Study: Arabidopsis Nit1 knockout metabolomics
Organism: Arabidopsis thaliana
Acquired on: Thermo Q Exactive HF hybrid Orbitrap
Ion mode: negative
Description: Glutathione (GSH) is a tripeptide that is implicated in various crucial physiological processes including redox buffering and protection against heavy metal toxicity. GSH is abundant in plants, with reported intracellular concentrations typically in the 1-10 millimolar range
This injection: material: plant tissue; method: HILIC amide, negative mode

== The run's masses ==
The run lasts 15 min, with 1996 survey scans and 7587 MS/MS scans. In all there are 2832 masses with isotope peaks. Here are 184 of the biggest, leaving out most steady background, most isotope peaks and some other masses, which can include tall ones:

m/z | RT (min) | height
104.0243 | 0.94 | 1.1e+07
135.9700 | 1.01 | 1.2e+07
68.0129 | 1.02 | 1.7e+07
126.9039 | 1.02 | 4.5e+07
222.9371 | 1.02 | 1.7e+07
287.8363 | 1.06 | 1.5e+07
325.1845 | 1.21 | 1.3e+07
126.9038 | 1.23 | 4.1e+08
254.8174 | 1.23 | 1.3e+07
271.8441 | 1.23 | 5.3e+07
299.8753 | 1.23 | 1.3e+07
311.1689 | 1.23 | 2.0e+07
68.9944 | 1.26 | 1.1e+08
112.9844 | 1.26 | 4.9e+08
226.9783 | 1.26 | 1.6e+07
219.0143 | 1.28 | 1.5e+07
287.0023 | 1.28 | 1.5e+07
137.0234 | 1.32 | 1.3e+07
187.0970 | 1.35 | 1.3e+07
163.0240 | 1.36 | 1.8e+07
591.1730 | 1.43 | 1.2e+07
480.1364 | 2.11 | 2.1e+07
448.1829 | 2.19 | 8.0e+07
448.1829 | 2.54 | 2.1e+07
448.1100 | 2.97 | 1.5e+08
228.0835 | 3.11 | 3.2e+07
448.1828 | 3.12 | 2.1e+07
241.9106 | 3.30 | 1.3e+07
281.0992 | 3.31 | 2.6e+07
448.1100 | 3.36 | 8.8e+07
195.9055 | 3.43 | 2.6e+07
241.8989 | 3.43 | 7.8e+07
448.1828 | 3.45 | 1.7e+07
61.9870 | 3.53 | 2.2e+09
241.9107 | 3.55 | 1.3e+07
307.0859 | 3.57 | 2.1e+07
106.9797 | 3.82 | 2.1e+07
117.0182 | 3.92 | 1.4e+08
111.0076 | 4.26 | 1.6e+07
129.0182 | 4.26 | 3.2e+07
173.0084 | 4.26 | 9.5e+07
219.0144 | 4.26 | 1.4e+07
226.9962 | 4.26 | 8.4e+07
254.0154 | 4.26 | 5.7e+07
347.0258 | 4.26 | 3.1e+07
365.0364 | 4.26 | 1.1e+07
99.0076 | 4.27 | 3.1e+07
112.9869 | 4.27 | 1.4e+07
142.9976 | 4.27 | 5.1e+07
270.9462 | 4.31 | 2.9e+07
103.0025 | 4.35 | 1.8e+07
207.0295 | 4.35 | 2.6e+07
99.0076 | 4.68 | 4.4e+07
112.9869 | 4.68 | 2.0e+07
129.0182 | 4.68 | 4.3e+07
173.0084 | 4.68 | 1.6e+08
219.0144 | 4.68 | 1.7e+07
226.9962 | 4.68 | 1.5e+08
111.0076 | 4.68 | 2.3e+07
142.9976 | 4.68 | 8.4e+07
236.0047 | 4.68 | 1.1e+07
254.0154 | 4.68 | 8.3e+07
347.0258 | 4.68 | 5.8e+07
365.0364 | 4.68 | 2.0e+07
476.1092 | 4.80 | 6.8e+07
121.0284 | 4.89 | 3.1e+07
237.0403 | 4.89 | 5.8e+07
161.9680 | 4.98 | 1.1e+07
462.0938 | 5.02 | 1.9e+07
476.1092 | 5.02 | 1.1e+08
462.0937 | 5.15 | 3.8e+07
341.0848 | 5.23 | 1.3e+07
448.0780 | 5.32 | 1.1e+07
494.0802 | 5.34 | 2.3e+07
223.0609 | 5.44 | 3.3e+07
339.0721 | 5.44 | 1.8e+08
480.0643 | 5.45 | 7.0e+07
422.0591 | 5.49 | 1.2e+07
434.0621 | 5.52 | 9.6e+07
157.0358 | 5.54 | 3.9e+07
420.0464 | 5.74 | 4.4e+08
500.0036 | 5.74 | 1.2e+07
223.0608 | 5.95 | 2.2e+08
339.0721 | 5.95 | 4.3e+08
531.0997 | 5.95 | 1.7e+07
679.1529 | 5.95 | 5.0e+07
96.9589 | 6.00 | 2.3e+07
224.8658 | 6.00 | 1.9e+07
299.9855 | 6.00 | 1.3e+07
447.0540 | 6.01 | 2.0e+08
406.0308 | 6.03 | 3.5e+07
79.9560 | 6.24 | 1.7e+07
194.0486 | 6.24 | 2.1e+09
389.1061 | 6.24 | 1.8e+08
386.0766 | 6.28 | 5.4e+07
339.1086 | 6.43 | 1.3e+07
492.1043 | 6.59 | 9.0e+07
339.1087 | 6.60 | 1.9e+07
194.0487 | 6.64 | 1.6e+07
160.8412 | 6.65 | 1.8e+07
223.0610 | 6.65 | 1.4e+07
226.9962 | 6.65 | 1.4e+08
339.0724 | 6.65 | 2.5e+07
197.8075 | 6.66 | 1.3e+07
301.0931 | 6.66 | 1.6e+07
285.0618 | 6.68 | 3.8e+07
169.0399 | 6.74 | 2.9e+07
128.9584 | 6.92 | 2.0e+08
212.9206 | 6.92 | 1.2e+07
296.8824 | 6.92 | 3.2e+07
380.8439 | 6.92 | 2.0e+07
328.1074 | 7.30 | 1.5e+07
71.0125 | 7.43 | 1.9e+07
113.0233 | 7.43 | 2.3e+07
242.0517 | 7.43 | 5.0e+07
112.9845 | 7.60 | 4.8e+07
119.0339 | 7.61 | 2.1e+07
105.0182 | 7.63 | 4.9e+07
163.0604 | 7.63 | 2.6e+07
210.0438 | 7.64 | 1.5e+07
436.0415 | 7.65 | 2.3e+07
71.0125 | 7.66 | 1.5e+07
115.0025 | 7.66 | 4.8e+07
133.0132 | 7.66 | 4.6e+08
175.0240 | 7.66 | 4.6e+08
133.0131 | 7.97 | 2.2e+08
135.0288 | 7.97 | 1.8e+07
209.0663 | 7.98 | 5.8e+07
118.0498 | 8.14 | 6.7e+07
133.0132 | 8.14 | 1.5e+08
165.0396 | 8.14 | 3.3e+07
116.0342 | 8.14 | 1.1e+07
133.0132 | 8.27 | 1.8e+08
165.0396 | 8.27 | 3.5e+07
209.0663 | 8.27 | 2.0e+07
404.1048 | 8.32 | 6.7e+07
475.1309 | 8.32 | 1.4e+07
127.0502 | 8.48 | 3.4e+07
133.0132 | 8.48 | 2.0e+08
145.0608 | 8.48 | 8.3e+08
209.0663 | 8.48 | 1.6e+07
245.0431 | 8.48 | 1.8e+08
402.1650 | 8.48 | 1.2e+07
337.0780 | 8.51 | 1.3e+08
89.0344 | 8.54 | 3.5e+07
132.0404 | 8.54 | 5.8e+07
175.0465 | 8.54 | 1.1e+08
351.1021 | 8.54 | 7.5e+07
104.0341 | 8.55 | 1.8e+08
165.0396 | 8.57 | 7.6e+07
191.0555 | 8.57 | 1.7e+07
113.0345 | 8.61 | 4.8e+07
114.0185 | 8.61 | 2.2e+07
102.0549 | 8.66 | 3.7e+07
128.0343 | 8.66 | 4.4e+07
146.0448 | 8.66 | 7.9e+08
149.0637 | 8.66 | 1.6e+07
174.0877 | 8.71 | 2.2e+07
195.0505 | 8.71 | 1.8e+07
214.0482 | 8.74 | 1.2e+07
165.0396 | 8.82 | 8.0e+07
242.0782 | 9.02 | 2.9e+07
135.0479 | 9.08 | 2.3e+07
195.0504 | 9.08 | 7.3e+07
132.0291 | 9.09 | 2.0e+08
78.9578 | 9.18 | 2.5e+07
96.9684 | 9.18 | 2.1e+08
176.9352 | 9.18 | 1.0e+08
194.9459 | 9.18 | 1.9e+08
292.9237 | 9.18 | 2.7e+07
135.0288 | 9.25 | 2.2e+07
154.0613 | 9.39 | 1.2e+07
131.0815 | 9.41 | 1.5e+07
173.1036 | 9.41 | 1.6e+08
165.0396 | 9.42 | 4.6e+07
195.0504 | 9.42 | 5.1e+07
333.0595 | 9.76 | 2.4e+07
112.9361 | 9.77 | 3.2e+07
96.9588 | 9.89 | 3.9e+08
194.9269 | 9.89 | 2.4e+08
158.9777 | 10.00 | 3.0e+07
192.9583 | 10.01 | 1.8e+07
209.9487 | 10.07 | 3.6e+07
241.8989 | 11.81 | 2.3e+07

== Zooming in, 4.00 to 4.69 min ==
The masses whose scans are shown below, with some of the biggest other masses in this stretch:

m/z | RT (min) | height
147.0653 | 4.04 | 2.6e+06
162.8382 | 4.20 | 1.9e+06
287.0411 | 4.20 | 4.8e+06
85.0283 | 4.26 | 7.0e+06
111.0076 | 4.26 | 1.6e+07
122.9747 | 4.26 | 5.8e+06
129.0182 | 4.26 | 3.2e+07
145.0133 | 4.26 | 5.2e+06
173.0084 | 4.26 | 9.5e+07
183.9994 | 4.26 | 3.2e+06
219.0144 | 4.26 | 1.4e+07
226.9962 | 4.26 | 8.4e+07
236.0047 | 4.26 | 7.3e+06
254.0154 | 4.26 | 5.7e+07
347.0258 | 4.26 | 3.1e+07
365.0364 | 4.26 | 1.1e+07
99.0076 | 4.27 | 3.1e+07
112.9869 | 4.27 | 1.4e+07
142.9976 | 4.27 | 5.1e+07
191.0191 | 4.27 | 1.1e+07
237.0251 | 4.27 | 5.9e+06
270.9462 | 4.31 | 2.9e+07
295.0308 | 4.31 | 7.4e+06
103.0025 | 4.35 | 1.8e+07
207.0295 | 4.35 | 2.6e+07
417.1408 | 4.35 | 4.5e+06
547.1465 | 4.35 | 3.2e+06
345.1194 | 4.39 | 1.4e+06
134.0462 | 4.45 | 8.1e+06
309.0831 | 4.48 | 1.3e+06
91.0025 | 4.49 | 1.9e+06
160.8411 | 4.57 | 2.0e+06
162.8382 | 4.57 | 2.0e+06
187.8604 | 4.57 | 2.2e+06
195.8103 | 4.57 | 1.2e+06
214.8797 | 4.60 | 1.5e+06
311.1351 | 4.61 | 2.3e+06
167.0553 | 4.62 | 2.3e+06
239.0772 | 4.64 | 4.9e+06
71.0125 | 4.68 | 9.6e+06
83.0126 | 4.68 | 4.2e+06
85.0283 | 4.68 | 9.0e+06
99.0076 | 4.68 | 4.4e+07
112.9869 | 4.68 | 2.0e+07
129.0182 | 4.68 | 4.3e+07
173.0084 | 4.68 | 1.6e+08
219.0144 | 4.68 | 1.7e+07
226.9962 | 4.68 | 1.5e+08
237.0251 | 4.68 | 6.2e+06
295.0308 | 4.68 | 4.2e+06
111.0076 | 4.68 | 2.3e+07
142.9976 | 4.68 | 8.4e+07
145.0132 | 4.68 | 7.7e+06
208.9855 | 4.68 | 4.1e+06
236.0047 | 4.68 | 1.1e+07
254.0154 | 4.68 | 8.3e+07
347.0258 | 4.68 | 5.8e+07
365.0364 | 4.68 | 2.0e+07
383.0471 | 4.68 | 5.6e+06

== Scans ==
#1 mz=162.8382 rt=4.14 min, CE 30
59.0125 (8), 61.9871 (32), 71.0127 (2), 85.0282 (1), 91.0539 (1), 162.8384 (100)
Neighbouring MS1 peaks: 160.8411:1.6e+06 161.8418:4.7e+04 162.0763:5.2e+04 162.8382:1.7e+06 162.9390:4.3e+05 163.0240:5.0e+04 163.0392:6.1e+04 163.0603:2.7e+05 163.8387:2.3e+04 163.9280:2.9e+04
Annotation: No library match. No formula scored well.

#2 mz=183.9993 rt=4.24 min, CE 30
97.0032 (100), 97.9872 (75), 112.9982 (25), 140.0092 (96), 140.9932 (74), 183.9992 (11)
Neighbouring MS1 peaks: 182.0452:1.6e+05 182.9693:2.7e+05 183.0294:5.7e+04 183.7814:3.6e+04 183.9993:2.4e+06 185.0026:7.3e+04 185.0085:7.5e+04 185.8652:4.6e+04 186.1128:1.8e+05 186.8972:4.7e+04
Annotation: C5H2N3O5-; most likely C5H3N3O5 as [M-H]-. No structure assigned.
Candidates for C5H3N3O5 [M-H]-, with the chance of each:
O=C=NC1(O)C(=O)NC(=O)NC1=O (in silico) 0.07
O=C1NC(=O)C2(N1)OC(=O)NC2=O (in silico) 0.03
none of these 0.90

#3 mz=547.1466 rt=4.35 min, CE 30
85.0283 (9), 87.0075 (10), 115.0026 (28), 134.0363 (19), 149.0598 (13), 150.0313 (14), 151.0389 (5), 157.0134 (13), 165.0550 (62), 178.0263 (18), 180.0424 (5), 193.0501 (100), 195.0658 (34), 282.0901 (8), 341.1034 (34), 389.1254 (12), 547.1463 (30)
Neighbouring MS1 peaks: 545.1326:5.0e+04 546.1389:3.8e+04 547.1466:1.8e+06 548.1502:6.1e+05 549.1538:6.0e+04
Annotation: C26H27O13-; most likely C26H28O13 as [M-H]-. No structure assigned.

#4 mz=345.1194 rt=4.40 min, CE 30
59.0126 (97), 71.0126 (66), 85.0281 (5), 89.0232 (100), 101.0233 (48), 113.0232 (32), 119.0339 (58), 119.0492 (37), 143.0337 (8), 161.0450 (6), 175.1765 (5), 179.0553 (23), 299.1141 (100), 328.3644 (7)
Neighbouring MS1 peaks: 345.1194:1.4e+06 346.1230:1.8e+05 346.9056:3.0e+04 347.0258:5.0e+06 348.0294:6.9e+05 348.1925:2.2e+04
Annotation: C14H20O7, seen as [M+HCOO]-. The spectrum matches Salidroside, OCC1OC(OCCc2ccc(O)cc2)C(O)C(O)C1O (MSI level 2). Stereochemistry is not determined.

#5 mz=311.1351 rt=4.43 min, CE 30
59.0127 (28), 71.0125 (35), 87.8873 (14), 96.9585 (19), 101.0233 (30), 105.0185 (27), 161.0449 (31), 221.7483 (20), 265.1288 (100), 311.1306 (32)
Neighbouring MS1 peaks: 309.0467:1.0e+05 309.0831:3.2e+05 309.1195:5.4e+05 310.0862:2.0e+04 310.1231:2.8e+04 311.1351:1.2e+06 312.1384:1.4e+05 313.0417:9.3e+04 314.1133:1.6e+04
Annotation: The ion is C12H23O9-.

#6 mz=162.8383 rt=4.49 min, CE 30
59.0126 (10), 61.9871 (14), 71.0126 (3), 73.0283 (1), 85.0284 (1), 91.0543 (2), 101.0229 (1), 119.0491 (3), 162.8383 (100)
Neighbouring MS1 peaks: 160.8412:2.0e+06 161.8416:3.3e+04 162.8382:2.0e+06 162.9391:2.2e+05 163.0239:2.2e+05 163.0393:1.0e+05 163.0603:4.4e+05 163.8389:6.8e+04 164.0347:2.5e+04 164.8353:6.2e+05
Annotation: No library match. No formula scored well.

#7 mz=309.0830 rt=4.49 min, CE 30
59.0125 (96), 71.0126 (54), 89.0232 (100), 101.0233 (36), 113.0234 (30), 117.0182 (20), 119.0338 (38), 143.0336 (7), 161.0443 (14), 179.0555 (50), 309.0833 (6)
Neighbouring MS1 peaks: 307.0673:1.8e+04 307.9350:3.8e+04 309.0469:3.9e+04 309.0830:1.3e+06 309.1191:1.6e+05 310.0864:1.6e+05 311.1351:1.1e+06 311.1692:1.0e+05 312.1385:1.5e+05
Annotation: C11H17O10-; most likely C11H18O10 as [M-H]-. No structure assigned.

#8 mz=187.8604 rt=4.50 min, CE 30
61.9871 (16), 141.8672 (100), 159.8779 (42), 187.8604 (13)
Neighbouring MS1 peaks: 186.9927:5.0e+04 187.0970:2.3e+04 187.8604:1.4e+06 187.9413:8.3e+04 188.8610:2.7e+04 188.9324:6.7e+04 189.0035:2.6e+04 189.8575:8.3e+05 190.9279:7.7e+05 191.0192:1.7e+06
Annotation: Reads as inorganic or metal-containing ion.

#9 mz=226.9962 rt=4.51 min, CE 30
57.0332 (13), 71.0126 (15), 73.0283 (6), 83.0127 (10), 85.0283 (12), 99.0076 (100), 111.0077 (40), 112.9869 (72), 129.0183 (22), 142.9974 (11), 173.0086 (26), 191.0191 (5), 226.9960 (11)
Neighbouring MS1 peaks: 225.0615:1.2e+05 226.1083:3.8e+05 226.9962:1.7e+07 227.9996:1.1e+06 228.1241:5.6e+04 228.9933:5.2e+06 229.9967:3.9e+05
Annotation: C6H8ClO7-; most likely C6H9ClO7 as [M-H]-. No structure assigned.
Candidates, with the chance of each:
O=C1OC(C(O)CO)C2(O)OC12O as [M+Cl]- 0.08
5-[(1S)-1,2-dihydroxyethyl]-4-hydroperoxyoxolane-2,3-dione, O=C1OC(C(O)CO)C(OO)C1=O as [M+Cl]- 0.07
5-[(1S)-1,2-dihydroxyethyl]-3,3-dihydroxyoxolane-2,4-dione, O=C1OC(C(O)CO)C(=O)C1(O)O as [M+Cl]- 0.06
O=C(O)C(O)C(O)C(Cl)C(O)C(=O)O as [M-H]- (in silico) 0.04
none of these 0.75

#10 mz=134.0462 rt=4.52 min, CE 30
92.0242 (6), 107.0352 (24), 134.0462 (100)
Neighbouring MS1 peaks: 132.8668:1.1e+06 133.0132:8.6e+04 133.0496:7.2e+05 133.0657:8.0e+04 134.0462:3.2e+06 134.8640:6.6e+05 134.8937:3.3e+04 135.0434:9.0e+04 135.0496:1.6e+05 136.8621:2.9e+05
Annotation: C5H4N5-; most likely C5H5N5 as [M-H]-. No structure assigned. This scan alone may not settle the call.
Candidates for C5H5N5 [M-H]-, with the chance of each:
Adenine, Nc1nc[nH]c2ncnc1-2 0.29
1H-Pyrazolo[3,4-d]pyrimidin-4-amine, Nc1ncnc2[nH]ncc12 0.06
none of these 0.65

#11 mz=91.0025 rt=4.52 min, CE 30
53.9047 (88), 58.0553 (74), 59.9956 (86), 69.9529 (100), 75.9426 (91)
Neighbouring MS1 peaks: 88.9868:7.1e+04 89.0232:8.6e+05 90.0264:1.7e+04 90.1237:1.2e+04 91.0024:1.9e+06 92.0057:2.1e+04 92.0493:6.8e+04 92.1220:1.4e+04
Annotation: Reads as inorganic or metal-containing ion.

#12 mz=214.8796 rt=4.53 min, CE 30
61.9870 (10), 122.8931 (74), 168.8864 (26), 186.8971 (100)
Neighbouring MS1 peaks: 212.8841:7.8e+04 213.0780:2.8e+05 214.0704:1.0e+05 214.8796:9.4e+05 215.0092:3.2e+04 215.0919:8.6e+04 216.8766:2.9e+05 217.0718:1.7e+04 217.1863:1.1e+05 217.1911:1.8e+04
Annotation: Reads as inorganic or metal-containing ion.

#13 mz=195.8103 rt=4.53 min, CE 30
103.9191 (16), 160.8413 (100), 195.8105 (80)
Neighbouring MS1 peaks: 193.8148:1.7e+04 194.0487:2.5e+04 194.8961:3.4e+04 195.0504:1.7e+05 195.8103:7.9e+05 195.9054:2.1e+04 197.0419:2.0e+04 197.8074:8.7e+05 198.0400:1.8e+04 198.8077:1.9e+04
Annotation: Reads as inorganic or metal-containing ion.

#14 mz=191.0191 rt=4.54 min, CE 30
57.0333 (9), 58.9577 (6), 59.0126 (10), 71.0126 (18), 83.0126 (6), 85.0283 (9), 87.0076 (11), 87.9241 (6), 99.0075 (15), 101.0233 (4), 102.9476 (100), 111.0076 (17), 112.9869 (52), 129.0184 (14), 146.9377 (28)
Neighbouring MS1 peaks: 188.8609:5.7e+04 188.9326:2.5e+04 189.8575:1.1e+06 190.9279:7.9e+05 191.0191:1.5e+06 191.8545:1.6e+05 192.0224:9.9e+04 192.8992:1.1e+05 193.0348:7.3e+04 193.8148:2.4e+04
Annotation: The ion is C6H7O7-. Much of the strong signal is not assigned to this ion.

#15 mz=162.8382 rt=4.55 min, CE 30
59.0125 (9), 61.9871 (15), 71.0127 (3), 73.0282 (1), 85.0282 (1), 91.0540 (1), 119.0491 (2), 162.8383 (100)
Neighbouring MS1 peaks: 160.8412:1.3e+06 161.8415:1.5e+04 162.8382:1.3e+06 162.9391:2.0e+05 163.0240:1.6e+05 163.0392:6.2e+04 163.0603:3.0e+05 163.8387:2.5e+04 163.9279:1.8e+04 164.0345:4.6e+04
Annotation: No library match. No formula scored well.

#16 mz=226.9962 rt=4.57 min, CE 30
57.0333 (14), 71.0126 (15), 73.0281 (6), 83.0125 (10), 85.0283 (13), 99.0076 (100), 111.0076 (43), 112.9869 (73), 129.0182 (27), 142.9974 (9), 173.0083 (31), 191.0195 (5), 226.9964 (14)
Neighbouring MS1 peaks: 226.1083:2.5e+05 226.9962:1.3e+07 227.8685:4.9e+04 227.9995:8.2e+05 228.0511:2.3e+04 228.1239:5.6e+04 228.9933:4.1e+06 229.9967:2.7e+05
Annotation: C6H8ClO7-; most likely C6H9ClO7 as [M-H]-. No structure assigned.
Candidates, with the chance of each:
O=C1OC(C(O)CO)C2(O)OC12O as [M+Cl]- 0.08
5-[(1S)-1,2-dihydroxyethyl]-4-hydroperoxyoxolane-2,3-dione, O=C1OC(C(O)CO)C(OO)C1=O as [M+Cl]- 0.07
5-[(1S)-1,2-dihydroxyethyl]-3,3-dihydroxyoxolane-2,4-dione, O=C1OC(C(O)CO)C(=O)C1(O)O as [M+Cl]- 0.06
O=C(O)C(O)C(O)C(Cl)C(O)C(=O)O as [M-H]- (in silico) 0.04
none of these 0.75

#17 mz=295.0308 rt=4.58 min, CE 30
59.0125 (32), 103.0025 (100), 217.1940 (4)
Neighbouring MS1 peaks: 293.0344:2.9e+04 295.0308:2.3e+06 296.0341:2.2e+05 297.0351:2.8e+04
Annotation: Ion formula probably C9H11O11-. This scan alone may not settle the call.
Candidates for C9H12O11 [M-H]-, with the chance of each:
O=COC1OC(OC(C(=O)O)C(=O)O)C(O)C(O)C1O 0.17
O=C1OC(O)(CO)C(=O)OC(O)(CO)C(=O)OC1CO 0.07
none of these 0.76

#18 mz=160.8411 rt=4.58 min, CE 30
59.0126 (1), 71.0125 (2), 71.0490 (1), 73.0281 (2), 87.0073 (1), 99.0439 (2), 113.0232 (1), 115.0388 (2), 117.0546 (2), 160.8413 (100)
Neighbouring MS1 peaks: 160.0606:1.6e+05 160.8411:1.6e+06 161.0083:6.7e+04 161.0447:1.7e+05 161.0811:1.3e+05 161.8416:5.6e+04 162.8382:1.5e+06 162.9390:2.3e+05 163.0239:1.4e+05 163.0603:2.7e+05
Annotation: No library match. No formula scored well.

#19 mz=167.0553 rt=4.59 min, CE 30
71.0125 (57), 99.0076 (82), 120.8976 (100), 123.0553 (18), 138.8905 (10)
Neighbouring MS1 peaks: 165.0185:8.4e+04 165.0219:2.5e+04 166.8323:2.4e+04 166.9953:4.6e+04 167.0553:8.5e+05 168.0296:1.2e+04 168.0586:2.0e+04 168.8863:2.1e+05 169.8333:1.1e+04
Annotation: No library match. No formula scored well.

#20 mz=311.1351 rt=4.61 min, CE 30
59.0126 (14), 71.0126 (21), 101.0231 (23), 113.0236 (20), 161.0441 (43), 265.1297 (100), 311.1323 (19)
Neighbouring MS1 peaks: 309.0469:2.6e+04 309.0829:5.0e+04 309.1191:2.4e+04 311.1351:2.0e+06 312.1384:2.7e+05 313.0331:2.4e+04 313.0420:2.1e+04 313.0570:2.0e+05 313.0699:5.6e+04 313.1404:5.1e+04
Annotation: The ion is C12H23O9-.

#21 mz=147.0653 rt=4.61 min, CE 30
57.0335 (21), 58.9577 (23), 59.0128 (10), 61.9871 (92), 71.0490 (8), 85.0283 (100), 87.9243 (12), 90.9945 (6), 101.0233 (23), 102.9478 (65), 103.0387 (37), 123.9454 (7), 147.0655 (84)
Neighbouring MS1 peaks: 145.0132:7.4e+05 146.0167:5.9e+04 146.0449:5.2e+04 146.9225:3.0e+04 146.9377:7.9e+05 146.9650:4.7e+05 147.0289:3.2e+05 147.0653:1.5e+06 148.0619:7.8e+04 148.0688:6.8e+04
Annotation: The ion is C6H11O4-. The spectrum may be mixed.

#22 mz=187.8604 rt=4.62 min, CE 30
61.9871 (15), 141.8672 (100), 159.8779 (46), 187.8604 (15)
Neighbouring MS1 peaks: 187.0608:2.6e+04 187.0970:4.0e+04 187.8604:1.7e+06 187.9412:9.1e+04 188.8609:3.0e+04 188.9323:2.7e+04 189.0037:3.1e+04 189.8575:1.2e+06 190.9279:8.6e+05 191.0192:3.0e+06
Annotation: Reads as inorganic or metal-containing ion.

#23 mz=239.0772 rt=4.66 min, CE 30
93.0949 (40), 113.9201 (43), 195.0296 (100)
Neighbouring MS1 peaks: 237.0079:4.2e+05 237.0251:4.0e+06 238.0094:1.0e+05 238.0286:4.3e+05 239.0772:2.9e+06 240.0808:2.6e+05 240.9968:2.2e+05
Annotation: Ion formula probably C8H15O8-. Much of the strong signal is not assigned to this ion.

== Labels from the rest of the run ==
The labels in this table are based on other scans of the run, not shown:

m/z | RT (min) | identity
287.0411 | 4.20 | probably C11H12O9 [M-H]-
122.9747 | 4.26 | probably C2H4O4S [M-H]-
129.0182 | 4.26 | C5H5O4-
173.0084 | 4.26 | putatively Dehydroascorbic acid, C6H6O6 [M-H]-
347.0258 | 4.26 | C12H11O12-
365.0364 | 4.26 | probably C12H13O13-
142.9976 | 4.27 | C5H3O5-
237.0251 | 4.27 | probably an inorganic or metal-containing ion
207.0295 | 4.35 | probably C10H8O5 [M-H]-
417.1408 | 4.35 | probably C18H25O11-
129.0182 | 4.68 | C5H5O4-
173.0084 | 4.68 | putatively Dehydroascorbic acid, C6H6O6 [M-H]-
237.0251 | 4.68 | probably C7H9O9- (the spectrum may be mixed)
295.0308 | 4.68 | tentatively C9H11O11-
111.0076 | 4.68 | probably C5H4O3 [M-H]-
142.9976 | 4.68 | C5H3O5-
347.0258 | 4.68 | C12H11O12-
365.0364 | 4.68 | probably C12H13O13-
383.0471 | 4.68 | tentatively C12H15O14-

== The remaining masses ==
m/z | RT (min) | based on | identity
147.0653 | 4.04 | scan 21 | probably C6H11O4- (the spectrum may be mixed)
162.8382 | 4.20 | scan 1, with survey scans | probably an isotope peak of 160.8411
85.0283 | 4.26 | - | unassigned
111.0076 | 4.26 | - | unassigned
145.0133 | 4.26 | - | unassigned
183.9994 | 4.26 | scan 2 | probably C5H3N3O5 [M-H]-
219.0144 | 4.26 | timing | probably [M+HCOO]- of the molecule that gives 173.0084 (putatively Dehydroascorbic acid)
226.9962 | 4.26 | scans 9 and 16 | probably C6H9ClO7 [M-H]-
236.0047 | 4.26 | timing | probably [M+NO3]- of the molecule that gives 173.0084 (putatively Dehydroascorbic acid)
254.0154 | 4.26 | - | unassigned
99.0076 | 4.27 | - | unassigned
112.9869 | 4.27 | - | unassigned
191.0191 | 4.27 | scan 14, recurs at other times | probably C6H7O7- (the spectrum may be mixed) (perhaps background, or a peak's tail)
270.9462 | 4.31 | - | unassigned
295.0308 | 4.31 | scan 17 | tentatively C9H11O11-
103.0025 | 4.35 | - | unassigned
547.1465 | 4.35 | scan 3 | probably C26H28O13 [M-H]-
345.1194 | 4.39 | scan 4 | putatively Salidroside or an isomer, C14H20O7 [M+HCOO]-
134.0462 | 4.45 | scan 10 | probably C5H5N5 [M-H]-
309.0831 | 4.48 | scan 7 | probably C11H18O10 [M-H]-
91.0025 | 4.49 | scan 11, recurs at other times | probably an inorganic or metal-containing ion (perhaps background, or a peak's tail)
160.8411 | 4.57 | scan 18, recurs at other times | unassigned (perhaps background, or a peak's tail)
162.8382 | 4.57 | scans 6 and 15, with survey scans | probably an isotope peak of 160.8411
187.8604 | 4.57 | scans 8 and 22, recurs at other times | probably an inorganic or metal-containing ion (perhaps background, or a peak's tail)
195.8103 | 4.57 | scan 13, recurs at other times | probably an inorganic or metal-containing ion (perhaps background, or a peak's tail)
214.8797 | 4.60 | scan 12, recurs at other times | probably an inorganic or metal-containing ion (perhaps background, or a peak's tail)
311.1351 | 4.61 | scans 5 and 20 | C12H23O9-
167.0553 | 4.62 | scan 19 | unassigned
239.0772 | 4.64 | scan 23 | tentatively C8H15O8- (the spectrum may be mixed)
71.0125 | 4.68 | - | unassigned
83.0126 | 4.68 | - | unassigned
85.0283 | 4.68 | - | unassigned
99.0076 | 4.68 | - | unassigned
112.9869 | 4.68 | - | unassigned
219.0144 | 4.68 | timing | probably [M+HCOO]- of the molecule that gives 173.0084 (putatively Dehydroascorbic acid)
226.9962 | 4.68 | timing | probably [M+Cl]- of the molecule that gives 237.0251 (C6H8O7)
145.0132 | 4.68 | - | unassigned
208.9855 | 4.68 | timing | probably [M+Cl]- of the molecule that gives 173.0084 (putatively Dehydroascorbic acid)
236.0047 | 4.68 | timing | probably [M+NO3]- of the molecule that gives 173.0084 (putatively Dehydroascorbic acid)
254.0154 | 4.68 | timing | probably [M+NO3]- of the molecule that gives 237.0251 (C6H8O7)

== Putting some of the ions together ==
- At 4.26 min, 3 masses probably come from one molecule, putatively Dehydroascorbic acid (C6H6O6): 173.0084 [M-H]-, 219.0144 [M+HCOO]- and 236.0047 [M+NO3]-.
- At 4.68 min, 4 masses probably come from one molecule, putatively Dehydroascorbic acid (C6H6O6): 173.0084 [M-H]-, 219.0144 [M+HCOO]-, 208.9855 [M+Cl]- and 236.0047 [M+NO3]-.
- At 4.68 min, 3 masses probably come from one molecule, C6H8O7: 237.0251 [M+HCOO]-, 226.9962 [M+Cl]- and 254.0154 [M+NO3]-.